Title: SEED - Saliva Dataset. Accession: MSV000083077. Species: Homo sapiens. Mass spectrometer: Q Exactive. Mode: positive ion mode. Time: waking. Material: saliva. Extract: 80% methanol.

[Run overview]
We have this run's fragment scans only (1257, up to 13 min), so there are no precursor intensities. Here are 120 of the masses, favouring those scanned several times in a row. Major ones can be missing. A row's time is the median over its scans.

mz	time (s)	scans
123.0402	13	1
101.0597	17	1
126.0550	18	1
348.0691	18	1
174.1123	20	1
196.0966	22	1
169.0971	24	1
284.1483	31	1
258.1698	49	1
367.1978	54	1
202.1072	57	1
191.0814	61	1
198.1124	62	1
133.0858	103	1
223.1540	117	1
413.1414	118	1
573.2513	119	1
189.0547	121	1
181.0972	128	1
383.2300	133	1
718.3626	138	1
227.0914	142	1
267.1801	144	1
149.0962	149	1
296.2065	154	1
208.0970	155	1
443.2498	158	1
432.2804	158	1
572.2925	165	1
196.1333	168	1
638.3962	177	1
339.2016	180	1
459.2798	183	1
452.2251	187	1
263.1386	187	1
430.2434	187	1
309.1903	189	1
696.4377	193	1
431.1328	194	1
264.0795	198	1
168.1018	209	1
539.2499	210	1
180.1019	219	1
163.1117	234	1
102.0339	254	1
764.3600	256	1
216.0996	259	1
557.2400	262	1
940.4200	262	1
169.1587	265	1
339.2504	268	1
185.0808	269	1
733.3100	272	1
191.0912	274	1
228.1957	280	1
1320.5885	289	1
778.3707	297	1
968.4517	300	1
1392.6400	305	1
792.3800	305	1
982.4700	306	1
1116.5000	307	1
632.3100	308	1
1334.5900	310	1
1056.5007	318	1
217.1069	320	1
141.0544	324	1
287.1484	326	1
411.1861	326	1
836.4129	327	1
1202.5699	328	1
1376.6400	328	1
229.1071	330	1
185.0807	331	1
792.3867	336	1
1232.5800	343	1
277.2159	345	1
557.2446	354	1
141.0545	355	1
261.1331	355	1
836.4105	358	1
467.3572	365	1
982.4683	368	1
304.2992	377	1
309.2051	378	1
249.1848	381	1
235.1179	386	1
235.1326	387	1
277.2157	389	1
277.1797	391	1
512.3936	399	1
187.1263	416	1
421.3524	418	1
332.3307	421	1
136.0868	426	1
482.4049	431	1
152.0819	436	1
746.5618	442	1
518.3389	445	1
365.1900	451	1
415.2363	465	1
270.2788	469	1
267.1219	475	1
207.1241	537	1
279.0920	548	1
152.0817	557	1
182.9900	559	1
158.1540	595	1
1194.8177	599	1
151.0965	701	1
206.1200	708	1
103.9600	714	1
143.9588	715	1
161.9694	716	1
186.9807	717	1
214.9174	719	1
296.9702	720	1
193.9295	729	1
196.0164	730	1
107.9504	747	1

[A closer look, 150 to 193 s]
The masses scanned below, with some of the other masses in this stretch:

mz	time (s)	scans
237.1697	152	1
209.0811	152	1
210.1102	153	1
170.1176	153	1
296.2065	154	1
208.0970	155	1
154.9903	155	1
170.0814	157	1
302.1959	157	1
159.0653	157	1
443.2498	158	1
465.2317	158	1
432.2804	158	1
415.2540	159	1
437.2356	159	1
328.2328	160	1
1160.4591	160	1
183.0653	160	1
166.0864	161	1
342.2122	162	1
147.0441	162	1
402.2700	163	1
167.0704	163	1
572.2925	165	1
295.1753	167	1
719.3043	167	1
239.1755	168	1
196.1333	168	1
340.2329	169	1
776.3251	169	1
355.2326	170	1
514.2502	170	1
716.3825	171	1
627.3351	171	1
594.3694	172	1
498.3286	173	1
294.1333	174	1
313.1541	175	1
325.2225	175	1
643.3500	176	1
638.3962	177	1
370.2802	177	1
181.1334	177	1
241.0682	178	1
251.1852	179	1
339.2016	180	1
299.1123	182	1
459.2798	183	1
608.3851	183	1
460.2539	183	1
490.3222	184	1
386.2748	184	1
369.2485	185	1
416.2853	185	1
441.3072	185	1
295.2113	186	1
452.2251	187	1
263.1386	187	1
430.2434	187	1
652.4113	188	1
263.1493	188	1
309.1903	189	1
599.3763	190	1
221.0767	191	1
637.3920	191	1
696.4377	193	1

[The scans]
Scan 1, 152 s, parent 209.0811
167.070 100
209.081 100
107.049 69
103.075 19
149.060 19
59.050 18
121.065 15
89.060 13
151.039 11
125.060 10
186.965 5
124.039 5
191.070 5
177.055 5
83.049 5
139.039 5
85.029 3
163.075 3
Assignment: The ion is C11H13O4+.
Peaks:
  59.050: C3H7O+ (loss of C8H6O3)
  83.049: C5H7O+ (loss of C6H6O3)
  89.060: C4H9O2+ (loss of C7H4O2)
  107.049: C7H7O+ (loss of C4H6O3)
  121.065: C8H9O+ (loss of C3H4O3)
  125.060: C7H9O2+ (loss of C4H4O2)
  139.039: C7H7O3+ (loss of C4H6O)
  149.060: C9H9O2+ (loss of C2H4O2)
  151.039: C8H7O3+ (loss of C3H6O)
  167.070: C9H11O3+ (loss of C2H2O)
  177.055: C10H9O3+ (loss of CH4O)
  191.070: C11H11O3+ (loss of H2O)
  209.081: C11H13O4+ precursor

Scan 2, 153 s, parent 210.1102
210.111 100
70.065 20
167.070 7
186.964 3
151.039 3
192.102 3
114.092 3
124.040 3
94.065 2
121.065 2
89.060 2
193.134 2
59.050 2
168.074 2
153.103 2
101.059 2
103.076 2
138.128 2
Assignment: Fragments with one fitting formula: 138.128 C9H16N+, 114.092 C6H12NO+, 103.076 C5H11O2+, 101.059 C5H9O2+, 89.060 C4H9O2+, 70.065 C4H8N+, 59.050 C3H7O+.

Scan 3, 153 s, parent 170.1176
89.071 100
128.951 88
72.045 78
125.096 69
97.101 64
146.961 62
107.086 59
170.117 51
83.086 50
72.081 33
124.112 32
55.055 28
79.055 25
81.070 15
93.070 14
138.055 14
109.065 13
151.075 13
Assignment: Ion formula probably C9H16NO2+.
Peaks:
  55.055: C4H7+ (loss of C5H9NO2)
  72.045: C3H6NO+ (loss of C6H10O)
  72.081: C4H10N+ (loss of C5H6O2)
  79.055: C6H7+ (loss of C3H9NO2)
  81.070: C6H9+ (loss of C3H7NO2)
  83.086: C6H11+ (loss of C3H5NO2)
  93.070: C7H9+ (loss of C2H7NO2)
  97.101: C7H13+ (loss of C2H3NO2)
  107.086: C8H11+ (loss of CH5NO2)
  109.065: C7H9O+ (loss of C2H7NO)
  124.112: C8H14N+ (loss of CH2O2)
  125.096: C8H13O+ (loss of CH3NO)
  170.117: C9H16NO2+ precursor

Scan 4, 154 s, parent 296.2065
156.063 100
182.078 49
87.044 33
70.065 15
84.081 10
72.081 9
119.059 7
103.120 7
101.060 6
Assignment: The ion is C13H30NO6+. A better scan would help confirm this.

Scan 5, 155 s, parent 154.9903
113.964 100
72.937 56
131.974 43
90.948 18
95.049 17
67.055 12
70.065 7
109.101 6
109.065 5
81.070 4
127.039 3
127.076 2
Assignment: Reads as inorganic or metal-containing ion.

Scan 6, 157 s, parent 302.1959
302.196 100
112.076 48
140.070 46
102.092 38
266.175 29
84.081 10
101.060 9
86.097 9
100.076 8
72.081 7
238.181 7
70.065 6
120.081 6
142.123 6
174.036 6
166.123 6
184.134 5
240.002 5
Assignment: The ion is C15H28NO5+.
Peaks:
  70.065: C4H8N+
  72.081: C4H10N+
  84.081: C5H10N+
  86.097: C5H12N+
  100.076: C5H10NO+
  101.060: C5H9O2+
  102.092: C5H12NO+
  112.076: C6H10NO+ (loss of C9H18O4)
  120.081: C8H10N+
  140.070: C7H10NO2+ (loss of C8H18O3)
  142.123: C8H16NO+ (loss of C7H12O4)
  166.123: C10H16NO+ (loss of C5H12O4)
  184.134: C10H18NO2+ (loss of C5H10O3)
  238.181: C14H24NO2+ (loss of CH2O2 + H2O)
  266.175: C15H24NO3+ (loss of 2 H2O)
  302.196: C15H28NO5+ precursor

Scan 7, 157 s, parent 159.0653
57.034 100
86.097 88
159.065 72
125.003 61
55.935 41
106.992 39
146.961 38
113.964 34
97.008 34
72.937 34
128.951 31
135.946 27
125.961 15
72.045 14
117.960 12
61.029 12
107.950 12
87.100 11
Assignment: Fragments with one fitting formula: 61.029 C2H5O2+, 57.034 C3H5O+.

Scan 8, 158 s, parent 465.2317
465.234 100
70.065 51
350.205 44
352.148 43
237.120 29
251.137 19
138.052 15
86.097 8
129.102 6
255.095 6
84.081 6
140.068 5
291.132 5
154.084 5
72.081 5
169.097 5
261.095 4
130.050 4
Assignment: Ion C20H34N4NaO7+, likely [M+Na]+ of C20H34N4O7; structure open.
Peaks:
  70.065: C4H8N+
  72.081: C4H10N+
  84.081: C5H10N+
  86.097: C5H12N+
  129.102: C6H13N2O+
  130.050: C5H8NO3+
  138.052: C5H9NNaO2+
  140.068: C5H11NNaO2+
  154.084: C6H13NNaO2+
  169.097: C8H13N2O2+
  251.137: C11H20N2NaO3+
  255.095: C9H16N2NaO5+
  291.132: C13H20N2NaO4+ (loss of C7H14N2O3)
  350.205: C16H29N3NaO4+ (loss of C4H5NO3)
  352.148: C14H23N3NaO6+ (loss of C6H11NO)
  465.234: C20H34N4NaO7+ precursor
Possible structures for C20H34N4O7 [M+Na]+ (probability):
  CCC(C)C(NC(=O)C1CCCN1C(=O)C(NC(=O)C(N)CC(=O)O)C(C)C)C(=O)O (in silico): 0.07
  CC(C)CC(NC(=O)C1CCCN1C(=O)C(NC(=O)C(N)CC(=O)O)C(C)C)C(=O)O (in silico): 0.05
  other: 0.88

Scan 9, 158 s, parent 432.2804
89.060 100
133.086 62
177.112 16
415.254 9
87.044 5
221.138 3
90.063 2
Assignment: Likely Nonaethylene glycol, OCCOCCOCCOCCOCCOCCOCCOCCOCCO (C18H38O10, [M+NH4]+).
Peaks:
  87.044: C4H7O2+
  89.060: C4H9O2+
  133.086: C6H13O3+
  177.112: C8H17O4+
  415.254: C18H39O10+ (loss of NH3)
Possible structures for C18H38O10 [M+NH4]+ (probability):
  Nonaethylene glycol, OCCOCCOCCOCCOCCOCCOCCOCCOCCO: 0.88
  other: 0.12

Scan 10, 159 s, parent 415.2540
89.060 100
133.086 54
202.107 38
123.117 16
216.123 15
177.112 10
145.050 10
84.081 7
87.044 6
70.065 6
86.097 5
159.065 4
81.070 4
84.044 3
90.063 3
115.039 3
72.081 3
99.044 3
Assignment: Appears at about the same time as scan 9, and the two masses fit one molecule, C18H38O10, as [M+NH4]+ there and [M+H]+ here. Likely Nonaethylene glycol, OCCOCCOCCOCCOCCOCCOCCOCCOCCO (C18H38O10, [M+H]+).
Peaks:
  81.070: C6H9+
  87.044: C4H7O2+
  89.060: C4H9O2+
  123.117: C9H15+
  133.086: C6H13O3+
  145.050: C6H9O4+
  159.065: C7H11O4+
  177.112: C8H17O4+
Possible structures for C18H38O10 [M+H]+ (probability):
  Nonaethylene glycol, OCCOCCOCCOCCOCCOCCOCCOCCOCCO: 0.85
  other: 0.15

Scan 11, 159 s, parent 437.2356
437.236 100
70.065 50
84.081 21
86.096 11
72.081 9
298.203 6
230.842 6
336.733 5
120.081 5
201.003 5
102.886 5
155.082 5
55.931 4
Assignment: Elutes with scan 9, and together they fit one molecule, C18H38O10, as [M+NH4]+ there and [M+Na]+ here. From this scan alone: Fragments with one fitting formula: 120.081 C8H10N+, 86.096 C5H12N+, 84.081 C5H10N+, 72.081 C4H10N+, 70.065 C4H8N+.

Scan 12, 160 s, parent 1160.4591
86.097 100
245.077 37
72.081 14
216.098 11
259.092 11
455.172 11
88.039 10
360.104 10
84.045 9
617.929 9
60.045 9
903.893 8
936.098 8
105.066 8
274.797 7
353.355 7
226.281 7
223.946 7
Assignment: Fragments with one fitting formula: 105.066 C3H9N2O2+, 88.039 C3H6NO2+, 86.097 C5H12N+, 84.045 C4H6NO+, 72.081 C4H10N+, 60.045 C2H6NO+.

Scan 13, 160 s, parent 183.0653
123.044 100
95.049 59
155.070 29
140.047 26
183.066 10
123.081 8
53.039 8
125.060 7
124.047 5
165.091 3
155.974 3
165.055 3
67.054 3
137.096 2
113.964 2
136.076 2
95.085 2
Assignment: C9H10O4, seen as [M+H]+. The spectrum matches Syringaldehyde, COc1cc(C=O)cc(OC)c1O (MSI level 2).
Peaks:
  53.039: C4H5+ (loss of C5H6O4)
  67.054: C5H7+ (loss of C4H4O4)
  95.049: C6H7O+ (loss of C3H4O3)
  123.044: C7H7O2+ (loss of C2H4O2)
  140.047: C7H8O3+•
  155.070: C8H11O3+ (loss of CO)
  183.066: C9H11O4+ precursor

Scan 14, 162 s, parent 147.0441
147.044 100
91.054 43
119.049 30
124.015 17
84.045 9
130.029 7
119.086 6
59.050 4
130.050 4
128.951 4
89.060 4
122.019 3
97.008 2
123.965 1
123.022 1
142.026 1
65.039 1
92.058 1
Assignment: The ion is C9H7O2+.
Peaks:
  91.054: C7H7+ (loss of C2O2)
  119.049: C8H7O+ (loss of CO)
  147.044: C9H7O2+ precursor

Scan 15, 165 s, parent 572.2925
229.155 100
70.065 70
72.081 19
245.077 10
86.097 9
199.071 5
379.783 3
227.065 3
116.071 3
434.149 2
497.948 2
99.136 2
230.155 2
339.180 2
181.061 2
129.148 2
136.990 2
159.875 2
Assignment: The ion is C25H42N5O10+. Class: Carboxylic acids and derivatives.
Peaks:
  70.065: C4H8N+
  72.081: C4H10N+
  86.097: C5H12N+
  199.071: C8H11N2O4+
  229.155: C11H21N2O3+
  245.077: C9H13N2O6+

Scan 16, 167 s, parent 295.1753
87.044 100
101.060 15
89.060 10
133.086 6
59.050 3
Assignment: Ion C13H27O7+, likely [M+H]+ of C13H26O7; structure open.
Peaks:
  87.044: C4H7O2+
  89.060: C4H9O2+
  101.060: C5H9O2+ (loss of C8H18O5)
  133.086: C6H13O3+ (loss of C7H14O4)

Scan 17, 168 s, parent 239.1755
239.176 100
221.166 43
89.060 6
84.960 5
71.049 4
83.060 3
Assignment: The ion is C13H23N2O2+.
Peaks:
  71.049: C4H7O+ (loss of C9H16N2O)
  83.060: C4H7N2+ (loss of C9H16O2)
  221.166: C13H21N2O+ (loss of H2O)
  239.176: C13H23N2O2+ precursor

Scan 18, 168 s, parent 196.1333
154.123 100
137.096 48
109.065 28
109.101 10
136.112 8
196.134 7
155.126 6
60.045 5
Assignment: The ion is C11H18NO2+.
Peaks:
  60.045: C2H6NO+ (loss of C9H12O)
  109.065: C7H9O+ (loss of C4H9NO)
  109.101: C8H13+ (loss of C3H5NO2)
  136.112: C9H14N+ (loss of C2H4O2)
  137.096: C9H13O+ (loss of C2H5NO)
  154.123: C9H16NO+ (loss of C2H2O)
  196.134: C11H18NO2+ precursor

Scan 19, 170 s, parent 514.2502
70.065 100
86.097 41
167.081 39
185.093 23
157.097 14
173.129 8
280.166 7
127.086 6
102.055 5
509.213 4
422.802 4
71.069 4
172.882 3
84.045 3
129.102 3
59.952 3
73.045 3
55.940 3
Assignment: Ion C22H36N5O9+, likely [M+H]+ of C22H35N5O9; structure open.
Peaks:
  70.065: C4H8N+
  86.097: C5H12N+
  102.055: C4H8NO2+
  127.086: C6H11N2O+
  157.097: C7H13N2O2+
  167.081: C8H11N2O2+
  173.129: C8H17N2O2+
  185.093: C8H13N2O3+
  280.166: C14H22N3O3+

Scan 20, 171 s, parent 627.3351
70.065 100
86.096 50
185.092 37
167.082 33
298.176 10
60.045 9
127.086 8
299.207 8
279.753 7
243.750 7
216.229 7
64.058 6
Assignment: The ion is C28H47N6O10+.
Peaks:
  60.045: C2H6NO+
  70.065: C4H8N+
  86.096: C5H12N+
  127.086: C6H11N2O+
  167.082: C8H11N2O2+
  185.092: C8H13N2O3+
  298.176: C14H24N3O4+
  299.207: C14H27N4O3+

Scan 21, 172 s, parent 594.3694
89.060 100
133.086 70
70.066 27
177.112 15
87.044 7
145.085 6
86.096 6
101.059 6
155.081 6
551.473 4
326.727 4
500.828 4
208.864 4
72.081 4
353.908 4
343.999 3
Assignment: The ion is C25H56NO14+. Class: Glycerolipids.
Peaks:
  87.044: C4H7O2+
  89.060: C4H9O2+
  101.059: C5H9O2+
  133.086: C6H13O3+
  145.085: C7H13O3+
  177.112: C8H17O4+

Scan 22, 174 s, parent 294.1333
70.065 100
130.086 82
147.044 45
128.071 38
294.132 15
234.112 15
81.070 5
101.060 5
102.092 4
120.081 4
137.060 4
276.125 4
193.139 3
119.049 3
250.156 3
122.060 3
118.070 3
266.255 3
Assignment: Ion C15H20NO5+, likely [M+H]+ of C15H19NO5; structure open.
Peaks:
  70.065: C4H8N+
  81.070: C6H9+
  101.060: C5H9O2+ (loss of C10H11NO3)
  102.092: C5H12NO+ (loss of C10H8O4)
  120.081: C8H10N+ (loss of C7H10O5)
  128.071: C6H10NO2+ (loss of C9H10O3)
  130.086: C6H12NO2+ (loss of C9H8O3)
  137.060: C8H9O2+ (loss of C7H11NO3)
  147.044: C9H7O2+ (loss of C6H13NO3)
  234.112: C13H16NO3+ (loss of C2H4O2)
  294.132: C15H20NO5+ precursor

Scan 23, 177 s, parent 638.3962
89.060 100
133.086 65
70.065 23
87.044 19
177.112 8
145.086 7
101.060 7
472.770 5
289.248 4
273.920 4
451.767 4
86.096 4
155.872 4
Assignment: The ion is C27H60NO15+. Class: Glycerolipids.
Peaks:
  87.044: C4H7O2+
  89.060: C4H9O2+
  101.060: C5H9O2+
  133.086: C6H13O3+
  145.086: C7H13O3+
  177.112: C8H17O4+

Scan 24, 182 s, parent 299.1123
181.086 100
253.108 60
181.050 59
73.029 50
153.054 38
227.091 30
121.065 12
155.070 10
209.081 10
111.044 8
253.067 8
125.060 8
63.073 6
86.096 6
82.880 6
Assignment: Ion C14H19O7+, likely [M+H]+ of C14H18O7; structure open.
Peaks:
  73.029: C3H5O2+
  111.044: C6H7O2+ (loss of C8H12O5)
  121.065: C8H9O+ (loss of C6H10O6)
  125.060: C7H9O2+ (loss of C7H10O5)
  153.054: C8H9O3+ (loss of C6H10O4)
  155.070: C8H11O3+ (loss of C6H8O4)
  181.050: C9H9O4+ (loss of C5H10O3)
  181.086: C10H13O3+ (loss of C4H6O4)
  209.081: C11H13O4+ (loss of C3H6O3)
  227.091: C11H15O5+ (loss of C3H4O2)
  253.108: C13H17O5+ (loss of CH2O2)

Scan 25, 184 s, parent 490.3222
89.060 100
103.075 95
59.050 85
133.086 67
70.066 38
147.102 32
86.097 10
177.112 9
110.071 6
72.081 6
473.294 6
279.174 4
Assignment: The ion is C21H48NO11+. Class: Organooxygen compounds.
Peaks:
  59.050: C3H7O+
  89.060: C4H9O2+
  103.075: C5H11O2+
  133.086: C6H13O3+
  147.102: C7H15O3+
  177.112: C8H17O4+
  473.294: C21H45O11+ (loss of NH3)

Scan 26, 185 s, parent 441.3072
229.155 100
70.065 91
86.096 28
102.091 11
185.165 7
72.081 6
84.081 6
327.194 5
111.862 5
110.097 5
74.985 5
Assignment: Ion C22H41N4O5+, likely [M+H]+ of C22H40N4O5; structure open.
Peaks:
  70.065: C4H8N+
  72.081: C4H10N+
  84.081: C5H10N+
  86.096: C5H12N+
  102.091: C5H12NO+
  110.097: C7H12N+
  185.165: C10H21N2O+
  229.155: C11H21N2O3+
Possible structures for C22H40N4O5 [M+H]+ (probability):
  CCC(C)C(N)C(=O)NC(C(=O)N1CCCC1C(=O)NC(C(=O)O)C(C)CC)C(C)C (in silico): 0.13
  other: 0.87

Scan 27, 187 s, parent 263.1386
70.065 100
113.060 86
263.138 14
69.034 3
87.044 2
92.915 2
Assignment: Ion formula probably C14H19N2O3+.
Peaks:
  70.065: C4H8N+ (loss of C10H11NO3)
  113.060: C6H9O2+ (loss of C8H10N2O)
  263.138: C14H19N2O3+ precursor

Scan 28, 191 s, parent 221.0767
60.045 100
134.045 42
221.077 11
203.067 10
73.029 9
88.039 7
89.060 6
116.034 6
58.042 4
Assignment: Ion C7H13N2O6+, likely [M+H]+ of C7H12N2O6; structure open. Class: Carboxylic acids and derivatives.
Peaks:
  60.045: C2H6NO+ (loss of C5H7NO5)
  73.029: C3H5O2+ (loss of C4H8N2O4)
  88.039: C3H6NO2+ (loss of C4H7NO4)
  89.060: C4H9O2+ (loss of C3H4N2O4)
  116.034: C4H6NO3+ (loss of C3H7NO3)
  134.045: C4H8NO4+ (loss of C3H5NO2)
  203.067: C7H11N2O5+ (loss of H2O)
  221.077: C7H13N2O6+ precursor
Possible structures for C7H12N2O6 [M+H]+ (probability):
  H-ser-asp-oh, NC(CO)C(=O)NC(CC(=O)O)C(=O)O: 0.48
  other: 0.52

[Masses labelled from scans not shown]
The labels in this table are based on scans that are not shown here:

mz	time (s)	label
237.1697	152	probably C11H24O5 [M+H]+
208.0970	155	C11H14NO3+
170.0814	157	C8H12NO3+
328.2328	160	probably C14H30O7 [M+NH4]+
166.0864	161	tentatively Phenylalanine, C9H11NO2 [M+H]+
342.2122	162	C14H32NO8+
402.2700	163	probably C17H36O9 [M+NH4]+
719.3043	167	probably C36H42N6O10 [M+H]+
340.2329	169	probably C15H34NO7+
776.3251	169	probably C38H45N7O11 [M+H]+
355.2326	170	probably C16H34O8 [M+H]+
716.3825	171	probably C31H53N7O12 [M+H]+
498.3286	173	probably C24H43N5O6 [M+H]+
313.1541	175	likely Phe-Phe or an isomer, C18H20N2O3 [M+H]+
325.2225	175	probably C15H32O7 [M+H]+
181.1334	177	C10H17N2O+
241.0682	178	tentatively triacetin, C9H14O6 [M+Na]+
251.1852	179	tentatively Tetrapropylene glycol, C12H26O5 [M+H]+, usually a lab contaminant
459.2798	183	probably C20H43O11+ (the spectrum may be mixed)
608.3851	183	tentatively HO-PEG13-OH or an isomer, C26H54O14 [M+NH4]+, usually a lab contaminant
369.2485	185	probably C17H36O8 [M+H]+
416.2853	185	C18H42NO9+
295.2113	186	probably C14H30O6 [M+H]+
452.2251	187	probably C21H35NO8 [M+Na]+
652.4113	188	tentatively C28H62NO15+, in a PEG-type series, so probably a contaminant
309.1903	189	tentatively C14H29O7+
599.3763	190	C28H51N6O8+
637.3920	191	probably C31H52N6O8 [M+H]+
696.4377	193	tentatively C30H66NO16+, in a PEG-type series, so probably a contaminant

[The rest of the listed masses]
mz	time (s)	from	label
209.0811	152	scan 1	C11H13O4+
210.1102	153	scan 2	not assigned
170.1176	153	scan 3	tentatively C9H16NO2+
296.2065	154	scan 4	probably C13H30NO6+
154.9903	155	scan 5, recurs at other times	probably an inorganic or metal-containing ion (perhaps background, or a peak's tail)
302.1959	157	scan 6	C15H28NO5+
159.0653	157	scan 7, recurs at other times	not assigned (perhaps background, or a peak's tail)
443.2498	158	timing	probably [M+H]+ of the molecule that gives 465.2317 (C20H34N4O7)
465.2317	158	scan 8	probably C20H34N4O7 [M+Na]+
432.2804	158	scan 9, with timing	probably [M+NH4]+ of the molecule that gives 415.2540 (likely Nonaethylene glycol), usually a lab contaminant
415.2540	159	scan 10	likely Nonaethylene glycol, C18H38O10 [M+H]+, usually a lab contaminant
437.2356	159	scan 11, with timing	probably [M+Na]+ of the molecule that gives 415.2540 (likely Nonaethylene glycol), usually a lab contaminant
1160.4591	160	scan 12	not assigned
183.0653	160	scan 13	putatively Syringaldehyde, C9H10O4 [M+H]+
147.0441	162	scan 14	C9H7O2+
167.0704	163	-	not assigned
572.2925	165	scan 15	C25H42N5O10+
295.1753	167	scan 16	probably C13H26O7 [M+H]+
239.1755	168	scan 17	C13H23N2O2+
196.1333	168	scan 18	C11H18NO2+
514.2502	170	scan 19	probably C22H35N5O9 [M+H]+
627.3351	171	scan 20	C28H47N6O10+
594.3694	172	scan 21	C25H56NO14+
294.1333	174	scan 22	probably C15H19NO5 [M+H]+
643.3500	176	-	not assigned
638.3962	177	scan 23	C27H60NO15+
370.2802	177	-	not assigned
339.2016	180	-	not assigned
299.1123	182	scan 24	probably C14H18O7 [M+H]+
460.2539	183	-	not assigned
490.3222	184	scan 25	C21H48NO11+
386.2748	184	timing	probably [M+NH4]+ of the molecule that gives 369.2485 (C17H36O8)
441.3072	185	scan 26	probably C22H40N4O5 [M+H]+
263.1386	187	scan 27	tentatively C14H19N2O3+
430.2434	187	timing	probably [M+H]+ of the molecule that gives 452.2251 (C21H35NO8)
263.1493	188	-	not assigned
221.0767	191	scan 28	probably C7H12N2O6 [M+H]+

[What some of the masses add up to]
- At 158 s, 2 masses probably come from one molecule, C20H34N4O7: 465.2317 [M+Na]+ and 443.2498 [M+H]+.
- At 159 s, 3 masses probably come from one molecule, likely Nonaethylene glycol (C18H38O10), usually a lab contaminant: 415.2540 [M+H]+, 437.2356 [M+Na]+ and 432.2804 [M+NH4]+.
- At 185 s, 2 masses probably come from one molecule, C17H36O8: 369.2485 [M+H]+ and 386.2748 [M+NH4]+.
- At 187 s, 2 masses probably come from one molecule, C21H35NO8: 452.2251 [M+Na]+ and 430.2434 [M+H]+.